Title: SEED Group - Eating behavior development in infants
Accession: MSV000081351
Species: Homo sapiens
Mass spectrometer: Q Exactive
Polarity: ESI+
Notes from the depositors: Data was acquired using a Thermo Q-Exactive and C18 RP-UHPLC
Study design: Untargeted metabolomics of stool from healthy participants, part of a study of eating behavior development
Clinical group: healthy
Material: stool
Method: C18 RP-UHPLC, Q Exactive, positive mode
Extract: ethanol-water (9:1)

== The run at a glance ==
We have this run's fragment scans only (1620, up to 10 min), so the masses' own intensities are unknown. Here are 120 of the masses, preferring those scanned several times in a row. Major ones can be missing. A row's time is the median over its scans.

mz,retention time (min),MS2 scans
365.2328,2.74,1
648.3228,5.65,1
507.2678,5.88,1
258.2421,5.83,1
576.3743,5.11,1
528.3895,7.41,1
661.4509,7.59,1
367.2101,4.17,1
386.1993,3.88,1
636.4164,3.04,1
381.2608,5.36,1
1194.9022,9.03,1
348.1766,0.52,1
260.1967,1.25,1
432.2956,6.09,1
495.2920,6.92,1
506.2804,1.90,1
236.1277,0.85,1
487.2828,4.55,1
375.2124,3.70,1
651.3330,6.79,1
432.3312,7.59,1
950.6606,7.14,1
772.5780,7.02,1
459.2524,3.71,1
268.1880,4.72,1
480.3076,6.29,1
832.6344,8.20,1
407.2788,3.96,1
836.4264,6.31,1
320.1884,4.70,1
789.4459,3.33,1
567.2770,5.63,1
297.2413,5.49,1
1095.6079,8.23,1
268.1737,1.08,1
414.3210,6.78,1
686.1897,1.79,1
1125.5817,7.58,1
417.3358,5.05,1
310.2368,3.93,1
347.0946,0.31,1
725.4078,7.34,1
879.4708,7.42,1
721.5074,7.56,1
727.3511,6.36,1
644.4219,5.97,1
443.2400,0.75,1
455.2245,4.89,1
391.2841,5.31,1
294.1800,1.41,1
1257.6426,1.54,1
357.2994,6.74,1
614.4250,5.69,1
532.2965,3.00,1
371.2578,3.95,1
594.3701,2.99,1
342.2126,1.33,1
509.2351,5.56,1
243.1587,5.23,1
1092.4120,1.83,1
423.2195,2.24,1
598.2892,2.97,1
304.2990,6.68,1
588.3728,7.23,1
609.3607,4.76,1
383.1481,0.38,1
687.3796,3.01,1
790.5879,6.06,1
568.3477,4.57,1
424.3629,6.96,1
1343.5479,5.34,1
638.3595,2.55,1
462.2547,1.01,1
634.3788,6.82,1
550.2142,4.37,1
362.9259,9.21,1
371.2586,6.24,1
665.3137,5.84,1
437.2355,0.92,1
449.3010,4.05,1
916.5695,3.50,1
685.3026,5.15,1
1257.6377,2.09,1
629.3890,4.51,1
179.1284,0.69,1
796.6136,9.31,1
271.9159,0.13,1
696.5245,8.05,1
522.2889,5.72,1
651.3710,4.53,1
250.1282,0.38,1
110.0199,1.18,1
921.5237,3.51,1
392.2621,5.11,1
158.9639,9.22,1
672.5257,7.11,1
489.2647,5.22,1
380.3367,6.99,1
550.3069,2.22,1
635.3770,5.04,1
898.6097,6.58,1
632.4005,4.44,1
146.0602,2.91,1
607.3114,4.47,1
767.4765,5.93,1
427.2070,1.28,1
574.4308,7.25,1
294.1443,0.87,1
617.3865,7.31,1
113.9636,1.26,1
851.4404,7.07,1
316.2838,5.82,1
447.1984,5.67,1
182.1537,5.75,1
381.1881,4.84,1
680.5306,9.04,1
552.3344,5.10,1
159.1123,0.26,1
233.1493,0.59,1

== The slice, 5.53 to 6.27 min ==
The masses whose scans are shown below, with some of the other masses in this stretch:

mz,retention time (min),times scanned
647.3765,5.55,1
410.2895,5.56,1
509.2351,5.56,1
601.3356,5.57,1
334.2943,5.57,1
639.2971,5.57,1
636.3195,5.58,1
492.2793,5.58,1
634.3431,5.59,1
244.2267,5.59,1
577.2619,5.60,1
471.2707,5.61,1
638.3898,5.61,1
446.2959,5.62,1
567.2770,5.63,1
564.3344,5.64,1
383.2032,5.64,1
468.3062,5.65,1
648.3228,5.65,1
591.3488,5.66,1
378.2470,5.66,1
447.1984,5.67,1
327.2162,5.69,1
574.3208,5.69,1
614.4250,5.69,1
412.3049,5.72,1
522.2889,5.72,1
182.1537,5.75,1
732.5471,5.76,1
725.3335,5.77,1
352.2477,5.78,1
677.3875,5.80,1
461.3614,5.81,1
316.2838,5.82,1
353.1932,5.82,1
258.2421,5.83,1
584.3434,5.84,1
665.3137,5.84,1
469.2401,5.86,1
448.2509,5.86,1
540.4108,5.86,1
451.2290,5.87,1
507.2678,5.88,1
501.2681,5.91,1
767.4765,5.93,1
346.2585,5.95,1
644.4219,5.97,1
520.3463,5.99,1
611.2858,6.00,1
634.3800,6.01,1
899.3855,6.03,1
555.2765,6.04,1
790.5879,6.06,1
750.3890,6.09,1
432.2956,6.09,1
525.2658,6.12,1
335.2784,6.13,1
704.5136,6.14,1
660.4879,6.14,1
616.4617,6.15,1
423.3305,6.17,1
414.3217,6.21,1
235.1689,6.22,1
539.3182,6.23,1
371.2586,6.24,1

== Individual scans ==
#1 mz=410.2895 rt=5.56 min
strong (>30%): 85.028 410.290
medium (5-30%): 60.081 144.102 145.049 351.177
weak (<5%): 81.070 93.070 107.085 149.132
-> Lipid: CAR 16:3;O (C23H39NO5, [M+H]+).
Assigned peaks:
  60.081 = C3H10N+
  81.070 = C6H9+
  85.028 = C4H5O2+
  144.102 = C7H14NO2+
  145.049 = C6H9O4+
  149.132 = C11H17+
  410.290 = precursor

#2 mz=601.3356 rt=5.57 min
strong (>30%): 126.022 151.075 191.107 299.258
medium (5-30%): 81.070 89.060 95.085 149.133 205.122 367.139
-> Tentative composition C34H49O9+. Estimated probability 0.80.
Assigned peaks:
  81.070 = C6H9+
  95.085 = C7H11+
  149.133 = C11H17+
  151.075 = C9H11O2+
  191.107 = C12H15O2+
  205.122 = C13H17O2+
  299.258 = C18H35O3+
  367.139 = C18H23O8+

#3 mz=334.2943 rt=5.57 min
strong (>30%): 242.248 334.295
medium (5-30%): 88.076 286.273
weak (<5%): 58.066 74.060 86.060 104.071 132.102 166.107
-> Ion formula C18H40NO4+; adduct and structure open. Estimated probability 0.99.
Assigned peaks:
  58.066 = C3H8N+
  74.060 = C3H8NO+
  86.060 = C4H8NO+
  88.076 = C4H10NO+
  104.071 = C4H10NO2+
  132.102 = C6H14NO2+
  166.107 = C6H16NO4+ (loss of C12H24)
  242.248 = C15H32NO+ (loss of C3H8O3)
  286.273 = C17H36NO2+ (loss of CH4O2)
  334.295 = precursor

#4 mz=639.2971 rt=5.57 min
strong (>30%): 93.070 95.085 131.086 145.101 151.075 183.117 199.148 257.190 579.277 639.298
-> Ion C30H48NaO13+, likely [M+Na]+ of C30H48O13; structure open. Another ion of the same compound would help confirm this. Estimated probability 0.91.
Assigned peaks:
  93.070 = C7H9+
  95.085 = C7H11+
  131.086 = C10H11+
  145.101 = C11H13+
  151.075 = C9H11O2+
  183.117 = C14H15+
  199.148 = C15H19+
  257.190 = C18H25O+
  579.277 = C28H44NaO11+ (loss of C2H4O2)
  639.298 = precursor

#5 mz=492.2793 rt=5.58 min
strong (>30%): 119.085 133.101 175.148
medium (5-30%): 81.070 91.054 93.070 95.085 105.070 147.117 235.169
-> Ion C23H42NO10+, likely [M+NH4]+ of C23H38O10; structure open. Estimated probability 0.97.
Assigned peaks:
  81.070 = C6H9+
  91.054 = C7H7+
  93.070 = C7H9+
  95.085 = C7H11+
  105.070 = C8H9+
  119.085 = C9H11+
  147.117 = C11H15+
  175.148 = C13H19+
  235.169 = C15H23O2+

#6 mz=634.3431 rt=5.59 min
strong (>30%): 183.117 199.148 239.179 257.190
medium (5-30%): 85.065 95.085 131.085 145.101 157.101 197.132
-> Elutes with scan 4, and together they fit one molecule, C30H48O13, as [M+Na]+ there and [M+NH4]+ here. So this ion is probably C30H52NO13+.
Assigned peaks:
  85.065 = C5H9O+
  95.085 = C7H11+
  131.085 = C10H11+
  145.101 = C11H13+
  157.101 = C12H13+
  183.117 = C14H15+
  197.132 = C15H17+
  199.148 = C15H19+
  239.179 = C18H23+
  257.190 = C18H25O+

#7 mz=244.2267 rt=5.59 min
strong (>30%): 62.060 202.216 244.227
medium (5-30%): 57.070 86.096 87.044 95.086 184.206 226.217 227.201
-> NAE 12:0, C14H29NO2, [M+H]+; N-acylethanolamine by its class-specific fragments. The spectrum gives chain length, not branching or attachment site.
Assigned peaks:
  57.070 = C4H9+ (loss of C10H21NO2)
  62.060 = C2H8NO+ (loss of C12H22O)
  87.044 = C4H7O2+ (loss of C10H23N)
  95.086 = C7H11+
  184.206 = C12H26N+ (loss of C2H4O2)
  202.216 = C12H28NO+ (loss of C2H2O)
  226.217 = C14H28NO+ (loss of H2O)
  227.201 = C14H27O2+ (loss of NH3)
  244.227 = precursor

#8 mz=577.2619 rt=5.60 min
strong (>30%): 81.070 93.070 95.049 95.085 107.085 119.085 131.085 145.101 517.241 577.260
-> Ion C28H42NaO11+, likely [M+Na]+ of C28H42O11; structure open. Estimated probability 0.92.
Assigned peaks:
  81.070 = C6H9+
  93.070 = C7H9+
  95.049 = C6H7O+
  95.085 = C7H11+
  107.085 = C8H11+
  119.085 = C9H11+
  131.085 = C10H11+
  145.101 = C11H13+
  517.241 = C26H38NaO9+ (loss of C2H4O2)
  577.260 = precursor

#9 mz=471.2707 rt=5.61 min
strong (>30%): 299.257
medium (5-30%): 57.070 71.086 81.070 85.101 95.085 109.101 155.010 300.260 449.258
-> [M+H]+ of LPG 15:0, C21H43O9P. Estimated probability 0.91.
Assigned peaks:
  57.070 = C4H9+
  71.086 = C5H11+
  81.070 = C6H9+
  85.101 = C6H13+
  95.085 = C7H11+
  109.101 = C8H13+
  155.010 = C3H8O5P+
  299.257 = C18H35O3+ (loss of C3H9O6P)

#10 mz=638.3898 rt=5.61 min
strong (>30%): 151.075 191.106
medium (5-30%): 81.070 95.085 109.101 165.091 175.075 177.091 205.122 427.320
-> Ion C34H56NO10+, likely [M+NH4]+ of C34H52O10; structure open. Estimated probability 0.97.
Assigned peaks:
  81.070 = C6H9+
  95.085 = C7H11+
  109.101 = C8H13+
  151.075 = C9H11O2+
  165.091 = C10H13O2+
  175.075 = C11H11O2+
  177.091 = C11H13O2+
  191.106 = C12H15O2+
  205.122 = C13H17O2+
  427.320 = C28H43O3+

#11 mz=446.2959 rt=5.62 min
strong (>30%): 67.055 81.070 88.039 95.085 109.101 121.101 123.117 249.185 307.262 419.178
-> By mass alone: 123.117 C9H15+, 109.101 C8H13+, 95.085 C7H11+, 88.039 C3H6NO2+, 81.070 C6H9+, 67.055 C5H7+.

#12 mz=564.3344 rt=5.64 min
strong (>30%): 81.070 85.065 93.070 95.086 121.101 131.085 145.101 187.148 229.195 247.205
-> Tentative composition C25H51NNaO11+. Another ion of the same compound would help confirm this. Estimated probability 0.80.
Assigned peaks:
  81.070 = C6H9+
  85.065 = C5H9O+
  93.070 = C7H9+
  95.086 = C7H11+
  131.085 = C10H11+
  145.101 = C11H13+
  187.148 = C14H19+
  229.195 = C17H25+
  247.205 = C17H27O+

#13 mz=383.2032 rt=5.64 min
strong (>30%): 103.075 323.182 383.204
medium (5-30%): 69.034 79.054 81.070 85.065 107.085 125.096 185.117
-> Ion C18H32NaO7+, likely [M+Na]+ of C18H32O7; structure open. Estimated probability 0.98.
Assigned peaks:
  69.034 = C4H5O+
  79.054 = C6H7+
  81.070 = C6H9+
  85.065 = C5H9O+
  103.075 = C5H11O2+
  107.085 = C8H11+
  125.096 = C8H13O+
  185.117 = C10H17O3+ (loss of C8H15NaO4)
  323.182 = C16H28NaO5+ (loss of C2H4O2)
  383.204 = precursor

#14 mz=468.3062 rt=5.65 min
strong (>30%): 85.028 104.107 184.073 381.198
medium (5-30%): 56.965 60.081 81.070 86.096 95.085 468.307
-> Lipid: LPC 14:0 (C22H46NO7P, [M+H]+).
Assigned peaks:
  60.081 = C3H10N+
  81.070 = C6H9+
  85.028 = C4H5O2+
  86.096 = C5H12N+
  95.085 = C7H11+
  104.107 = C5H14NO+
  184.073 = C5H15NO4P+
  468.307 = precursor

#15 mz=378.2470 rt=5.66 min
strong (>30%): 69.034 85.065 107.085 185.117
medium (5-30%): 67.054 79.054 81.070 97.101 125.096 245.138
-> Elutes with scan 13, and the two masses fit one molecule, C18H32O7, as [M+Na]+ there and [M+NH4]+ here. That would make the ion C18H36NO7+.
Assigned peaks:
  67.054 = C5H7+
  69.034 = C4H5O+
  79.054 = C6H7+
  81.070 = C6H9+
  85.065 = C5H9O+
  97.101 = C7H13+
  107.085 = C8H11+
  125.096 = C8H13O+
  185.117 = C10H17O3+ (loss of C8H19NO4)
  245.138 = C12H21O5+ (loss of C6H15NO2)

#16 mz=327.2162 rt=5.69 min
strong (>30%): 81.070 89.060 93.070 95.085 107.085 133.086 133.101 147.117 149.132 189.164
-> Ion C18H31O5+, likely [M+H]+ of C18H30O5; structure open. Estimated probability 0.97. Class: Prenol lipids.
Assigned peaks:
  81.070 = C6H9+
  93.070 = C7H9+
  95.085 = C7H11+
  107.085 = C8H11+
  147.117 = C11H15+ (loss of C7H16O5)
  149.132 = C11H17+ (loss of C7H14O5)
  189.164 = C14H21+ (loss of C4H10O5)

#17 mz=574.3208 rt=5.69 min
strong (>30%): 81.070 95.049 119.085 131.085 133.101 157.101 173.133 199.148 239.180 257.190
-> Ion C28H48NO11+, likely [M+NH4]+ of C28H44O11; structure open. Estimated probability 0.91.
Assigned peaks:
  81.070 = C6H9+
  95.049 = C6H7O+
  119.085 = C9H11+
  131.085 = C10H11+
  157.101 = C12H13+
  173.133 = C13H17+
  199.148 = C15H19+
  239.180 = C18H23+
  257.190 = C18H25O+

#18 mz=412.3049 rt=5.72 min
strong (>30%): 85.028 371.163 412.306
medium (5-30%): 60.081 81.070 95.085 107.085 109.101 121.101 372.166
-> [M+H]+ of CAR 16:2;O, C23H41NO5 (rule-based lipid annotation).
Assigned peaks:
  60.081 = C3H10N+
  81.070 = C6H9+
  85.028 = C4H5O2+
  95.085 = C7H11+
  107.085 = C8H11+
  109.101 = C8H13+
  412.306 = precursor

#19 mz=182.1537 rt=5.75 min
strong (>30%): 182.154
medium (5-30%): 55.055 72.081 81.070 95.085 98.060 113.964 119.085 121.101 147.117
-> Ion formula C11H20NO+; adduct and structure open. Estimated probability 0.98.
Assigned peaks:
  55.055 = C4H7+ (loss of C7H13NO)
  72.081 = C4H10N+ (loss of C7H10O)
  81.070 = C6H9+ (loss of C5H11NO)
  95.085 = C7H11+ (loss of C4H9NO)
  98.060 = C5H8NO+ (loss of C6H12)
  119.085 = C9H11+
  147.117 = C11H15+ (loss of H2O + NH3)
  182.154 = precursor

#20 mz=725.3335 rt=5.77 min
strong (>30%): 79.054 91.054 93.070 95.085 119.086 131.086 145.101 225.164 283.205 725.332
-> Formula only (level 4): ion C31H53N2O17+; adduct uncertain.
Assigned peaks:
  79.054 = C6H7+
  91.054 = C7H7+
  93.070 = C7H9+
  95.085 = C7H11+
  119.086 = C9H11+
  131.086 = C10H11+
  145.101 = C11H13+
  225.164 = C17H21+
  283.205 = C20H27O+
  725.332 = precursor

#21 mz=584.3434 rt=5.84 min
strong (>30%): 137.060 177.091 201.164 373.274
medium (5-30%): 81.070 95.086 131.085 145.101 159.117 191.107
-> By mass alone: 159.117 C12H15+, 145.101 C11H13+, 131.085 C10H11+, 95.086 C7H11+, 81.070 C6H9+. Ranked ion formulas (unconfirmed): C30H50NO10+, score 0.27.

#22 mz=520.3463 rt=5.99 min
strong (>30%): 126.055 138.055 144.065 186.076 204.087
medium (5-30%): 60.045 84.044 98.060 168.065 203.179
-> By mass alone: 144.065 C6H10NO3+, 84.044 C4H6NO+, 60.045 C2H6NO+. Possible markers: 84.044 (glutamate or glutamine fragment). Ranked ion formulas (unconfirmed): C26H50NO9+, score 0.39.

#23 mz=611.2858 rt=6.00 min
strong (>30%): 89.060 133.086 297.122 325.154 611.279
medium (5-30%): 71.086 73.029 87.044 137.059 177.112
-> By mass alone: 89.060 C4H9O2+, 87.044 C4H7O2+, 73.029 C3H5O2+, 71.086 C5H11+. Possible markers: 89.060 (polyethylene glycol unit).

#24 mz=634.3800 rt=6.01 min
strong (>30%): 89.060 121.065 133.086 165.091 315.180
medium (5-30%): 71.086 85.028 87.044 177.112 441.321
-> By mass alone: 89.060 C4H9O2+, 87.044 C4H7O2+, 85.028 C4H5O2+, 71.086 C5H11+. Possible markers: 89.060 (polyethylene glycol unit). Ranked ion formulas (unconfirmed): C31H56NO12+, score 0.17.

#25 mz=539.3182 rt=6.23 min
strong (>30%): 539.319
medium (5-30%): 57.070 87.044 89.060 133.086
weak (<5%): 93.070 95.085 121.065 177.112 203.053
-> By mass alone: 95.085 C7H11+, 93.070 C7H9+, 89.060 C4H9O2+, 87.044 C4H7O2+, 57.070 C4H9+. Possible markers: 89.060 (polyethylene glycol unit).

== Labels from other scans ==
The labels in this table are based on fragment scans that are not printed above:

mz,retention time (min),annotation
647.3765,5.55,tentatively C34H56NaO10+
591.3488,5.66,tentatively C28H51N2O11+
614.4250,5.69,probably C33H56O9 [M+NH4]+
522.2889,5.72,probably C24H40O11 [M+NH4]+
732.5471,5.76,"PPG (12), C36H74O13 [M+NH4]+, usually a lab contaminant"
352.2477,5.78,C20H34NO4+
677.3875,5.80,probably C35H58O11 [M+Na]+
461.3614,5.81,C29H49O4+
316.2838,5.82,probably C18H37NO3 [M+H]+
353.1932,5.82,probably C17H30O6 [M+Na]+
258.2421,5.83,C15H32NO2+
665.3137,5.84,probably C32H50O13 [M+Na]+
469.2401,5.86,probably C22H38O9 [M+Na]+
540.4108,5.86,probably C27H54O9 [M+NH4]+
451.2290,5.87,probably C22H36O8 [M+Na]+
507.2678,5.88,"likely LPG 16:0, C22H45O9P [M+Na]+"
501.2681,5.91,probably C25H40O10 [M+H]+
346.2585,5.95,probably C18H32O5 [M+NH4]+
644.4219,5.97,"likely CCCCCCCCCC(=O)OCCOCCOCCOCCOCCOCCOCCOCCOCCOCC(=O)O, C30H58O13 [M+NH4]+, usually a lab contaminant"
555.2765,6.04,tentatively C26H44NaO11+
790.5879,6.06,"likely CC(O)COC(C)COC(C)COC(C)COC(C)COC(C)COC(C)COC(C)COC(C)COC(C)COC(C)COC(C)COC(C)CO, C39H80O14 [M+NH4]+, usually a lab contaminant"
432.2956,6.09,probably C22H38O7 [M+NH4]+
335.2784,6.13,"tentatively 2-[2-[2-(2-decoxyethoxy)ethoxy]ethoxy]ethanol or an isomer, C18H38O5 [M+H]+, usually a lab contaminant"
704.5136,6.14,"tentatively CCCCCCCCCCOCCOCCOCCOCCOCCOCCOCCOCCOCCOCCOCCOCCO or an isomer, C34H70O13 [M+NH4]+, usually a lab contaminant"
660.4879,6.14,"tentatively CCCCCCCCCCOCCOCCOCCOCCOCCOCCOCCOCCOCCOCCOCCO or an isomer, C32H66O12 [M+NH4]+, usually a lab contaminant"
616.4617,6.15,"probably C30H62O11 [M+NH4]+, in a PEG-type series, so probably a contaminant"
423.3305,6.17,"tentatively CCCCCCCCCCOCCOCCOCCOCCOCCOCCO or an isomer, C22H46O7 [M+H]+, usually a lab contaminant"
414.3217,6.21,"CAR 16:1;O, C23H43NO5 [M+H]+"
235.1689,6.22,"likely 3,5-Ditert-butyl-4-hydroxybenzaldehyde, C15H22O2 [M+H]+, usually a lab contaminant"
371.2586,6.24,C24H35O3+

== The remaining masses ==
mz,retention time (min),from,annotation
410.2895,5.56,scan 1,"CAR 16:3;O, C23H39NO5 [M+H]+"
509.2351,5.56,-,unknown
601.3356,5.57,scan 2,tentatively C34H49O9+
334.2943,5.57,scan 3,C18H40NO4+
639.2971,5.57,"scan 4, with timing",probably [M+Na]+ of the molecule that gives 634.3431 (C30H48O13)
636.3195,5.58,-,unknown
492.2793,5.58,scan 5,probably C23H38O10 [M+NH4]+
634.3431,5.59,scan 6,probably C30H48O13 [M+NH4]+
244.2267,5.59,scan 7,"NAE 12:0, C14H29NO2 [M+H]+"
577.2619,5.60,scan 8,probably C28H42O11 [M+Na]+
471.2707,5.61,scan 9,"LPG 15:0, C21H43O9P [M+H]+"
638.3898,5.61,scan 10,probably C34H52O10 [M+NH4]+
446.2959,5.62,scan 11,unknown
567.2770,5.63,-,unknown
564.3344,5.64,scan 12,tentatively C25H51NNaO11+
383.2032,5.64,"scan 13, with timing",probably [M+Na]+ of the molecule that gives 378.2470 (C18H32O7)
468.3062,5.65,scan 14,"LPC 14:0, C22H46NO7P [M+H]+"
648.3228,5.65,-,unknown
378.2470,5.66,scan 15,probably C18H32O7 [M+NH4]+
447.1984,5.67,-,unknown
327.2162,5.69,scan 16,probably C18H30O5 [M+H]+
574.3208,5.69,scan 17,probably C28H44O11 [M+NH4]+
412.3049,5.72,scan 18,"CAR 16:2;O, C23H41NO5 [M+H]+"
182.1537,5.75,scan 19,C11H20NO+
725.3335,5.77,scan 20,C31H53N2O17+
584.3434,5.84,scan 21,unknown
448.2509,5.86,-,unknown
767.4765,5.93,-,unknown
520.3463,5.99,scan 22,unknown
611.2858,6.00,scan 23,unknown
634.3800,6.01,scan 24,unknown
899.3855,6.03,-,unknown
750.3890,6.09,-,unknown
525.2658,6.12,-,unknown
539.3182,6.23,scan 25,unknown

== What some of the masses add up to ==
- At 5.59 min, 2 masses probably come from one molecule, C30H48O13: 634.3431 [M+NH4]+ and 639.2971 [M+Na]+.
- At 5.66 min, 2 masses probably come from one molecule, C18H32O7: 378.2470 [M+NH4]+ and 383.2032 [M+Na]+.